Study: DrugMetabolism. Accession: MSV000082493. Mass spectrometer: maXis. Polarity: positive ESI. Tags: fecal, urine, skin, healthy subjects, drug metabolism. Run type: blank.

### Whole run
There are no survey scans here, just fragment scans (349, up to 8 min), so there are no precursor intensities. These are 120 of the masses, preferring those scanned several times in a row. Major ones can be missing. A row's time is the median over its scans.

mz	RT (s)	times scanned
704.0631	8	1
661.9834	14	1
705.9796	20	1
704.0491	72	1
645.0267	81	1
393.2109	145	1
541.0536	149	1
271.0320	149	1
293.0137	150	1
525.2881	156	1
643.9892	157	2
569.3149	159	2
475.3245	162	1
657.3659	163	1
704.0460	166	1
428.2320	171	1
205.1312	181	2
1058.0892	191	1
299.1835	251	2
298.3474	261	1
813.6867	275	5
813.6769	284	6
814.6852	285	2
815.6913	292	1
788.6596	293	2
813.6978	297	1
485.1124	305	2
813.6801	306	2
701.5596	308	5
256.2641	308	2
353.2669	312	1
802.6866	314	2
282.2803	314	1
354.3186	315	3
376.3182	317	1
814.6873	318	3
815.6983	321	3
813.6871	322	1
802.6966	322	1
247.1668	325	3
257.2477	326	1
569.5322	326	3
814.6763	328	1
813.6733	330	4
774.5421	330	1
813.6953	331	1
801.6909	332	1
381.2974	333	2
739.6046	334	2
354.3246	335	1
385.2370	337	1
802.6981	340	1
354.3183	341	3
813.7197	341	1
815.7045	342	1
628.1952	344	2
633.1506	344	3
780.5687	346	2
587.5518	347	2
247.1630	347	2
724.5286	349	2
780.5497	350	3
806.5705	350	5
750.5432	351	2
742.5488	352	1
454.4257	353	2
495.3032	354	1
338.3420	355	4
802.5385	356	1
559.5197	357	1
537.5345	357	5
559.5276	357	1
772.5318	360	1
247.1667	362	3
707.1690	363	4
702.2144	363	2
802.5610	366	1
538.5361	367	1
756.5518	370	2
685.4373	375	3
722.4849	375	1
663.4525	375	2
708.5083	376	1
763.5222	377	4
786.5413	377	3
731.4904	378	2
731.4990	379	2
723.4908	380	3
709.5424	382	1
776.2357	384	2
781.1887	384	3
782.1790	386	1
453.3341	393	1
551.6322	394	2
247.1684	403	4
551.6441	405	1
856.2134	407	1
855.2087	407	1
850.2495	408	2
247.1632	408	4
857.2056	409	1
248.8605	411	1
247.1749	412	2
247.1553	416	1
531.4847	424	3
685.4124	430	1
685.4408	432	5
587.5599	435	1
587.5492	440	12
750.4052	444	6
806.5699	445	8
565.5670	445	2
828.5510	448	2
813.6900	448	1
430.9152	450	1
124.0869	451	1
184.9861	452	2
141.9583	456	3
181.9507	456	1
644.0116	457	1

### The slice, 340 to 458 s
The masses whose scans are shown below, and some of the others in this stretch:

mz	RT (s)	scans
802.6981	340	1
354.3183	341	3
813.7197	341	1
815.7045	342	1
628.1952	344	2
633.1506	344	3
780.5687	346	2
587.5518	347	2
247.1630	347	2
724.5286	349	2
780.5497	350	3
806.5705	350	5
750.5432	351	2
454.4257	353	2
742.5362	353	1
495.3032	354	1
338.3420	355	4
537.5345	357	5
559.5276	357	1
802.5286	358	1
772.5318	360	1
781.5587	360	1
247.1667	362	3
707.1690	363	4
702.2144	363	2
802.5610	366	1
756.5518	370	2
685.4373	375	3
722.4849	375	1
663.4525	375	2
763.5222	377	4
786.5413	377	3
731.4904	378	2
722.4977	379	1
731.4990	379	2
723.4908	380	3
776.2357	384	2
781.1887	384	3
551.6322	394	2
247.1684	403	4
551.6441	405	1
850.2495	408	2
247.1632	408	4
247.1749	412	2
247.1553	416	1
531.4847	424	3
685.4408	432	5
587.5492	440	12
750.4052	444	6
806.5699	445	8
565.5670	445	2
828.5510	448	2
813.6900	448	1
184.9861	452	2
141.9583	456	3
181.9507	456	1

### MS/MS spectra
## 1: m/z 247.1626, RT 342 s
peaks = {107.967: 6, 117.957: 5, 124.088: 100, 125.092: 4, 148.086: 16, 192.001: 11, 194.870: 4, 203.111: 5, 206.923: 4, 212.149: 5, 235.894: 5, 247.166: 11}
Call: Possibly a dimer of the ion at 124.088. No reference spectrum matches. Ranked ion formulas (unconfirmed): C11H23N2O4+ 0.12.

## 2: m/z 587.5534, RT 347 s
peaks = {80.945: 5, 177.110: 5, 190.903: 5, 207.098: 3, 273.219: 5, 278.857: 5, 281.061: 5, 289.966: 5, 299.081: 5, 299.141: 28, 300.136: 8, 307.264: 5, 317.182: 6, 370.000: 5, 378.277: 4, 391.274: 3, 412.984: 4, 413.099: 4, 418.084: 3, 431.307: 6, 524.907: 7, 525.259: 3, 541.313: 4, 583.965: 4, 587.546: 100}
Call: Tentative composition C36H72N2NaO2+. This ion alone may not settle the call.

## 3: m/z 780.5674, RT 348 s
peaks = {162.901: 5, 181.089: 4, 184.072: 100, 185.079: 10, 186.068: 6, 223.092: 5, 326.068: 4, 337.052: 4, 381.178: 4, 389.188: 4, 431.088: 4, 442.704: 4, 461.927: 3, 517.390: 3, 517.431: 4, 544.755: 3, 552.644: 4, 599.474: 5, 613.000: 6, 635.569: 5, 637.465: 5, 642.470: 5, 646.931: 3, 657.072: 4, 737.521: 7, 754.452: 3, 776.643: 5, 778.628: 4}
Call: Tentative composition C43H84KNO6P+. This ion alone may not settle the call. Estimated probability 0.77.
Fragment ions: 737.521 C41H79KO6P+

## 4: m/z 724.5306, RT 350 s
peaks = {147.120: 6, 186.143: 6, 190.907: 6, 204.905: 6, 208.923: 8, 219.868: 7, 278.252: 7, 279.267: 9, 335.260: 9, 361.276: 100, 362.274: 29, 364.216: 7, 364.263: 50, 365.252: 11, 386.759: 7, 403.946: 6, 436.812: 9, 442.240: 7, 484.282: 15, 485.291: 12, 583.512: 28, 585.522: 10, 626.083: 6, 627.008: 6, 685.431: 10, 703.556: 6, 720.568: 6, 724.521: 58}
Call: Likely formula C41H74NO7P ([M+H]+, ion C41H75NO7P+). Estimated probability 0.84.
Fragment ions: 279.267 C19H35O+ | 484.282 C25H43NO6P+ | 585.522 C39H69O3+ | 724.521 C41H75NO7P+ precursor

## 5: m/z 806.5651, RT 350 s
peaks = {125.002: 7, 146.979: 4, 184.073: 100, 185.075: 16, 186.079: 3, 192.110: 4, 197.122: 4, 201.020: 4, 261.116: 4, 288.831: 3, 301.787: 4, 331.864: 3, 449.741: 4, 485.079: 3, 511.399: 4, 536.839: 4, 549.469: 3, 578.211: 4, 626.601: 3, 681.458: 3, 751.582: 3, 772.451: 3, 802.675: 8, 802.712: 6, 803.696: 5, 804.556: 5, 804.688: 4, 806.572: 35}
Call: Likely formula C46H80NO8P ([M+H]+, ion C46H81NO8P+). Estimated probability 0.97.

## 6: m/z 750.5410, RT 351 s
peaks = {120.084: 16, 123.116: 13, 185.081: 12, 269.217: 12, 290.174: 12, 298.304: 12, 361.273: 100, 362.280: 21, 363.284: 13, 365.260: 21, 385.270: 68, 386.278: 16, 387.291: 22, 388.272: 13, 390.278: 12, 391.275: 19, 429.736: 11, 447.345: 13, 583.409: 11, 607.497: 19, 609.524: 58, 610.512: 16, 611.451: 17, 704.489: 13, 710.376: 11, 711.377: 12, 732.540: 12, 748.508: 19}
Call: Tentative composition C43H77NO7P+. Estimated probability 0.75. Class: Glycerophospholipids.
Fragment ions: 123.116 C9H15+ | 185.081 C9H13O4+ | 290.174 C17H24NO3+ | 361.273 C23H37O3+ | 386.278 C21H41NO3P+ | 447.345 C28H47O4+ | 583.409 C33H60O6P+ | 609.524 C41H69O3+

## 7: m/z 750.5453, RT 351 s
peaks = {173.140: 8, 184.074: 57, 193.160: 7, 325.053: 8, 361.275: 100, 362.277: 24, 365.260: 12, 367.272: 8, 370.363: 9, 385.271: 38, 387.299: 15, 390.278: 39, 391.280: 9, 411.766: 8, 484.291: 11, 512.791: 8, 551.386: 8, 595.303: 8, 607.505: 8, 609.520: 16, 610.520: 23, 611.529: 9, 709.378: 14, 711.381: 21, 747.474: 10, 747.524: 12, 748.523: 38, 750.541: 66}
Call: Tentative composition C43H77NO7P+. Estimated probability 0.83.
Fragment ions: 193.160 C13H21O+ | 370.363 C23H48NO2+ | 387.299 C22H44O3P+ | 750.541 C43H77NO7P+ precursor

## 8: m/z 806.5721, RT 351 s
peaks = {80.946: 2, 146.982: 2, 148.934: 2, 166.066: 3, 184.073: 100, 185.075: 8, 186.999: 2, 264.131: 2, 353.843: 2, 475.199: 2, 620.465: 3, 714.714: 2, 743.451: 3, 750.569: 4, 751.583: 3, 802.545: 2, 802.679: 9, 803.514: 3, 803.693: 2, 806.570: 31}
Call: Tentative composition C46H81NO8P+. Estimated probability 0.65.

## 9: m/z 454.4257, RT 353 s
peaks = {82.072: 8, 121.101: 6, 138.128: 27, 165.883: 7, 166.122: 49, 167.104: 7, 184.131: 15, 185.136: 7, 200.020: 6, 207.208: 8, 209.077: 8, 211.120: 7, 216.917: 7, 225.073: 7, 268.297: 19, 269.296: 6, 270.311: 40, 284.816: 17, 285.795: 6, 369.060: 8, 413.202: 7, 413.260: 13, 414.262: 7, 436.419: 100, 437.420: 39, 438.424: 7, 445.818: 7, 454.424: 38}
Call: Tentative composition C28H56NO3+. A better scan would help confirm this.

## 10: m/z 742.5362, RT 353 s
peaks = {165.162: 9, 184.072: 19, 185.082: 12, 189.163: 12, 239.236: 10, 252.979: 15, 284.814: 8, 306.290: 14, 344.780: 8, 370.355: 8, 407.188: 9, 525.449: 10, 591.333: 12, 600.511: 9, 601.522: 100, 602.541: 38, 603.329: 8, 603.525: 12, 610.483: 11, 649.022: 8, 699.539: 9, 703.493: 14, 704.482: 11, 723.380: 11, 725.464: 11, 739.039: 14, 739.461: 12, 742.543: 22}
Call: Tentative composition C41H77NO8P+. Estimated probability 0.75.
Fragment ions: 165.162 C12H21+ | 184.072 C5H15NO4P+ | 189.163 C14H21+ | 239.236 C16H31O+ | 525.449 C32H61O5+ | 601.522 C39H69O4+ | 742.543 C41H77NO8P+ precursor

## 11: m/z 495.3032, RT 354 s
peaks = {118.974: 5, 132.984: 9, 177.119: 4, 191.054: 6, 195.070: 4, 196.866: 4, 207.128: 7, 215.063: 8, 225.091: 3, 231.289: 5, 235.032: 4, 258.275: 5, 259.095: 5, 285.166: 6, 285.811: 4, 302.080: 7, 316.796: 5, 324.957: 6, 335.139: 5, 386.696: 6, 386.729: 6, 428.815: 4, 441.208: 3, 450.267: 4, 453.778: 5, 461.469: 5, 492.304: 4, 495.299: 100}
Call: The ion is C29H45NaO3P+. This ion alone may not settle the call.

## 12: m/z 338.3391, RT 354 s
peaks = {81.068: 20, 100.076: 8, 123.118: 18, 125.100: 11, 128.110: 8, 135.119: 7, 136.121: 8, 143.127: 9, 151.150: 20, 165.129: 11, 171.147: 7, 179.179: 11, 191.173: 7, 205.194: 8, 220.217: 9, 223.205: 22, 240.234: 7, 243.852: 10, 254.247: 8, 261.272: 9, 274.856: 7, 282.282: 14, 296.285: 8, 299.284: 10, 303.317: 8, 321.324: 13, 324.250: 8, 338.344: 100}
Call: The ion is C22H44NO+. A better scan would help confirm this.

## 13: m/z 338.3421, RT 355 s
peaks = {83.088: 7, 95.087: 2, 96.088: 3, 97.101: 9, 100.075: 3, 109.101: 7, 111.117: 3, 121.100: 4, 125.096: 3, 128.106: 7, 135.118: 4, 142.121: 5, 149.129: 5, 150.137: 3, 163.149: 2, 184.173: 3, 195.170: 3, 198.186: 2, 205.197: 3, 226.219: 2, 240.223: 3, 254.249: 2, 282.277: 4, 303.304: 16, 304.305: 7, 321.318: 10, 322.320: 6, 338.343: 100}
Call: Probably FA 22:1 amide, C22H43NO, as [M+H]+. Estimated probability 0.75.
Fragment ions: 95.087 C7H11+ | 97.101 C7H13+ | 100.075 C5H10NO+ | 109.101 C8H13+ | 111.117 C8H15+ | 121.100 C9H13+ | 125.096 C8H13O+ | 128.106 C7H14NO+ | 142.121 C8H16NO+ | 163.149 C12H19+ | 198.186 C12H24NO+ | 254.249 C16H32NO+ | 282.277 C18H36NO+ | 303.304 C22H39+ | 338.343 C22H44NO+ precursor

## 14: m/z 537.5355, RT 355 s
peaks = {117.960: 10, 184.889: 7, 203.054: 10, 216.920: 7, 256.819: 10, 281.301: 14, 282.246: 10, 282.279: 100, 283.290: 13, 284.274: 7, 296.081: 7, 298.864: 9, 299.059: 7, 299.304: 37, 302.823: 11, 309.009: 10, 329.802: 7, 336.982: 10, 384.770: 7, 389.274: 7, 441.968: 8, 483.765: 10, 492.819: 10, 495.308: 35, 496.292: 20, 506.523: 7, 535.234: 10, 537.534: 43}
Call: Tentative composition C34H69N2O2+. Estimated probability 0.62.
Structure candidates for C34H68N2O2 [M+H]+, most likely first: N-[2-(hexadecanoylamino)ethyl]hexadecanamide, CCCCCCCCCCCCCCCC(=O)NCCNC(=O)CCCCCCCCCCCCCCC 38% | 2-hexyl-N-[2-(2-hexyldecanoylamino)ethyl]decanamide, CCCCCCCCC(CCCCCC)C(=O)NCCNC(=O)C(CCCCCC)CCCCCCCC 5% | something else 57%
Fragment ions: 282.279 C18H36NO+ | 299.304 C18H39N2O+ | 537.534 C34H69N2O2+ precursor

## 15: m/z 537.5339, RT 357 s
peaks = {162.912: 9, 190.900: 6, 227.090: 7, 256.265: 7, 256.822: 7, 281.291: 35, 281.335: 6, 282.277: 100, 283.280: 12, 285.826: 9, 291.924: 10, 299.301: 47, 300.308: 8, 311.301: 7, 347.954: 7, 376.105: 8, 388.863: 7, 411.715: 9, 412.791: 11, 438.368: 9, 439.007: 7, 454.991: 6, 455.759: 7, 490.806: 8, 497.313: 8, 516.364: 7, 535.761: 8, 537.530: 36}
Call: Tentative composition C34H69N2O2+. Estimated probability 0.63.
Structure candidates for C34H68N2O2 [M+H]+, most likely first: N-[2-(hexadecanoylamino)ethyl]hexadecanamide, CCCCCCCCCCCCCCCC(=O)NCCNC(=O)CCCCCCCCCCCCCCC 20% | 2-hexyl-N-[2-(2-hexyldecanoylamino)ethyl]decanamide, CCCCCCCCC(CCCCCC)C(=O)NCCNC(=O)C(CCCCCC)CCCCCCCC 3% | something else 77%
Fragment ions: 256.265 C16H34NO+ | 281.291 C18H37N2+ | 282.277 C18H36NO+ | 299.301 C18H39N2O+ | 311.301 C19H39N2O+ | 537.530 C34H69N2O2+ precursor

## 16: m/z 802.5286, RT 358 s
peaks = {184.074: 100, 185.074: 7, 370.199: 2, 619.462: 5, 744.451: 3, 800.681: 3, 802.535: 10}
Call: Tentative composition C46H77NO8P+. A better scan would help confirm this. Estimated probability 0.71.

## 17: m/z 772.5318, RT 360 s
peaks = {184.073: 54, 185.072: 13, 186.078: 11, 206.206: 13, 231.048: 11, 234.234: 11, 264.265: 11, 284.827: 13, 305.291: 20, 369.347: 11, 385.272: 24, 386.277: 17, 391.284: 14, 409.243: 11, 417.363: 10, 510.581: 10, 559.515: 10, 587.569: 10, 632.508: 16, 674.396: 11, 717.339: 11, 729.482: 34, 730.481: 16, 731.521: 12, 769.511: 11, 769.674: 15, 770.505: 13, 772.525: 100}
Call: Tentative composition C43H76NNaO7P+. This ion alone may not settle the call.

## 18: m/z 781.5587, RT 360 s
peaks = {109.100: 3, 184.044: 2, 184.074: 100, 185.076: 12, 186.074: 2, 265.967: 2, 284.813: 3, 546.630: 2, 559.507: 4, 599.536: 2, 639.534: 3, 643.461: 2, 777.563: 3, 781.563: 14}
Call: Tentatively the lipid PC 36:5 (C44H78NO8P, [M+H]+). The selected precursor is its M+1 isotope peak. Estimated probability 0.63.

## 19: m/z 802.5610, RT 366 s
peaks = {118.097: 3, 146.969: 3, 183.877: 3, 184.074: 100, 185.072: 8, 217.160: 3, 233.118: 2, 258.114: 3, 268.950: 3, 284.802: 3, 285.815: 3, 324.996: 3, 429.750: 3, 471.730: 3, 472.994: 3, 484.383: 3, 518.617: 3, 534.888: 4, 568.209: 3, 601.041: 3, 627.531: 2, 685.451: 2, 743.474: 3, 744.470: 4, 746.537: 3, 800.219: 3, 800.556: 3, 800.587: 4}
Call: Tentative composition C43H81NO10P+. Estimated probability 0.58.
Fragment ions: 744.470 C39H71NO10P+

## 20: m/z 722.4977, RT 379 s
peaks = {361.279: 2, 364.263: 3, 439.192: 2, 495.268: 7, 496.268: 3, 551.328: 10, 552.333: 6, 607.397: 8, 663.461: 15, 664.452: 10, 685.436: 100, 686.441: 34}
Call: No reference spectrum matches. Ranked ion formulas (unconfirmed): C37H73NO10P+ 0.10.

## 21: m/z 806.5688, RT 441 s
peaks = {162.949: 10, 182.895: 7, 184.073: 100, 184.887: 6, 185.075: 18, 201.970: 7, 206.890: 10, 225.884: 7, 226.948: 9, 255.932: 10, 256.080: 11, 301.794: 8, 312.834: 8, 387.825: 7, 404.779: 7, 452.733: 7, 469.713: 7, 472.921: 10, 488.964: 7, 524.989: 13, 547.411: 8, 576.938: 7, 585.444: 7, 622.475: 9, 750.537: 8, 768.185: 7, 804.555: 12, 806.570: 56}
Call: Lipid: PC 38:6 (C46H80NO8P, [M+H]+).
Fragment ions: 184.073 C5H15NO4P+ | 547.411 C30H60O6P+ | 750.537 C43H77NO7P+ | 806.570 C46H81NO8P+ precursor

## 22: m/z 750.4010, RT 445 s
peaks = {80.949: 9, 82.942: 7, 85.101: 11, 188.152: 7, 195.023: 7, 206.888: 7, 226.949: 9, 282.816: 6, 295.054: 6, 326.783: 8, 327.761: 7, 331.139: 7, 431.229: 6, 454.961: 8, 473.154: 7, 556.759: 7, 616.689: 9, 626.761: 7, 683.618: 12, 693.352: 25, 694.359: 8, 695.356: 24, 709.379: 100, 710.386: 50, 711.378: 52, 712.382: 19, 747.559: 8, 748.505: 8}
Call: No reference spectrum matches. Ranked ion formulas (unconfirmed): C37H61NNaO13+ 0.09. By mass alone: 85.101 C6H13+.

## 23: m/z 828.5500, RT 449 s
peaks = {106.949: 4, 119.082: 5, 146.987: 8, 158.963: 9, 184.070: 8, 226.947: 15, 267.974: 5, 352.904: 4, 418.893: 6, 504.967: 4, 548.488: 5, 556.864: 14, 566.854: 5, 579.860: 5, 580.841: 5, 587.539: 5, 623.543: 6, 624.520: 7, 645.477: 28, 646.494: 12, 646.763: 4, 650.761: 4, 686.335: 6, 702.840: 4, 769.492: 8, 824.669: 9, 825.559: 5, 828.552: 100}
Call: Comes out with scan 21, and the two masses fit one molecule, C46H80NO8P, as [M+H]+ there and [M+Na]+ here. Tentatively the lipid PC 38:6 (C46H80NO8P, [M+Na]+).

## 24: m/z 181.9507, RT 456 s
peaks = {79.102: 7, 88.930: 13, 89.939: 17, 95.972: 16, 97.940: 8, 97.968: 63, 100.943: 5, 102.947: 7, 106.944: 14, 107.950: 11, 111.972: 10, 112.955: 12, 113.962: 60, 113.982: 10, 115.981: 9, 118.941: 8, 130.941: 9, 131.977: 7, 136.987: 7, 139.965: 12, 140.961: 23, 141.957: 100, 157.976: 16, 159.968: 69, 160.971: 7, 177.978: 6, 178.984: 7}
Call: Reads as inorganic or metal-containing ion. Estimated probability 0.80.

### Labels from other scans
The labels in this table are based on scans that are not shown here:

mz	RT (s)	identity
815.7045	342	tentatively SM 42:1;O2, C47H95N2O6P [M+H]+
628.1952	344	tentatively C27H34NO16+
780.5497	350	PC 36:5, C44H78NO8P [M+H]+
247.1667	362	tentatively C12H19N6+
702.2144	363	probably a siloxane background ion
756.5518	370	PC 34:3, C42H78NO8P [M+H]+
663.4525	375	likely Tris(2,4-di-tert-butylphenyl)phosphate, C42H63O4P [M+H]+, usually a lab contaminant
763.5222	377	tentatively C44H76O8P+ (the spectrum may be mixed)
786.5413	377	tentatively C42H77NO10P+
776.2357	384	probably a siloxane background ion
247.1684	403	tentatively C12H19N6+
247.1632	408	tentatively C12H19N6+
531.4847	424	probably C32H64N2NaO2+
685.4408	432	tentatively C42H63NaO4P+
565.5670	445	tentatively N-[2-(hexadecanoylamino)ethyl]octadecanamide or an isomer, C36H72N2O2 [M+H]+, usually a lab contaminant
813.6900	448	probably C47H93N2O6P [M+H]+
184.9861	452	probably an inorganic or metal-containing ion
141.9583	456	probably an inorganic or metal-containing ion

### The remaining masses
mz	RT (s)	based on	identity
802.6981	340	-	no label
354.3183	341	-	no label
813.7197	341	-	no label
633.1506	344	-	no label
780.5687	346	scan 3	tentatively C43H84KNO6P+
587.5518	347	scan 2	tentatively C36H72N2NaO2+
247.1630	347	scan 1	no label
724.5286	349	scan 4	probably C41H74NO7P [M+H]+
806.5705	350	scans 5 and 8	probably C46H80NO8P [M+H]+
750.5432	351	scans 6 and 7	tentatively C43H77NO7P+
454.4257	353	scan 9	tentatively C28H56NO3+
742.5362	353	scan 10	tentatively C41H77NO8P+
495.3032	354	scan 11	probably C29H45NaO3P+
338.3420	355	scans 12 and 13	likely FA 22:1 amide, C22H43NO [M+H]+, usually a lab contaminant
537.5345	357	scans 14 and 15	tentatively C34H69N2O2+
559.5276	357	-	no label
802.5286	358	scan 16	tentatively C46H77NO8P+
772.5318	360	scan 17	tentatively C43H76NNaO7P+
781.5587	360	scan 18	perhaps an isotope peak of C44H79NO8P+
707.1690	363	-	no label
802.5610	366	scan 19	tentatively C43H81NO10P+
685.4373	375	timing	probably [M+Na]+ of the molecule that gives 663.4525 (likely Tris(2,4-di-tert-butylphenyl)phosphate), usually a lab contaminant
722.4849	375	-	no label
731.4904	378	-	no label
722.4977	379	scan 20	no label
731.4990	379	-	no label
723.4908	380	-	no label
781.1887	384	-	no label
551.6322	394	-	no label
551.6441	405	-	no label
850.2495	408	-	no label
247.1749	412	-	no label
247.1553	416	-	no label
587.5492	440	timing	probably [M+Na]+ of the molecule that gives 565.5670 (tentatively N-[2-(hexadecanoylamino)ethyl]octadecanamide or an isomer), usually a lab contaminant
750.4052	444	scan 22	no label
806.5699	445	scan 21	PC 38:6, C46H80NO8P [M+H]+
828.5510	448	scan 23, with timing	probably [M+Na]+ of the molecule that gives 806.5699 (PC 38:6)
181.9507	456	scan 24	probably an inorganic or metal-containing ion

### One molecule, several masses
- At 375 s, 2 masses probably come from one molecule, likely Tris(2,4-di-tert-butylphenyl)phosphate (C42H63O4P), usually a lab contaminant: 663.4525 [M+H]+ and 685.4373 [M+Na]+.
- At 445 s, 2 masses probably come from one molecule, PC 38:6 (C46H80NO8P): 806.5699 [M+H]+ and 828.5510 [M+Na]+.
- At 445 s, 2 masses probably come from one molecule, tentatively N-[2-(hexadecanoylamino)ethyl]octadecanamide or an isomer (C36H72N2O2), usually a lab contaminant: 565.5670 [M+H]+ and 587.5492 [M+Na]+.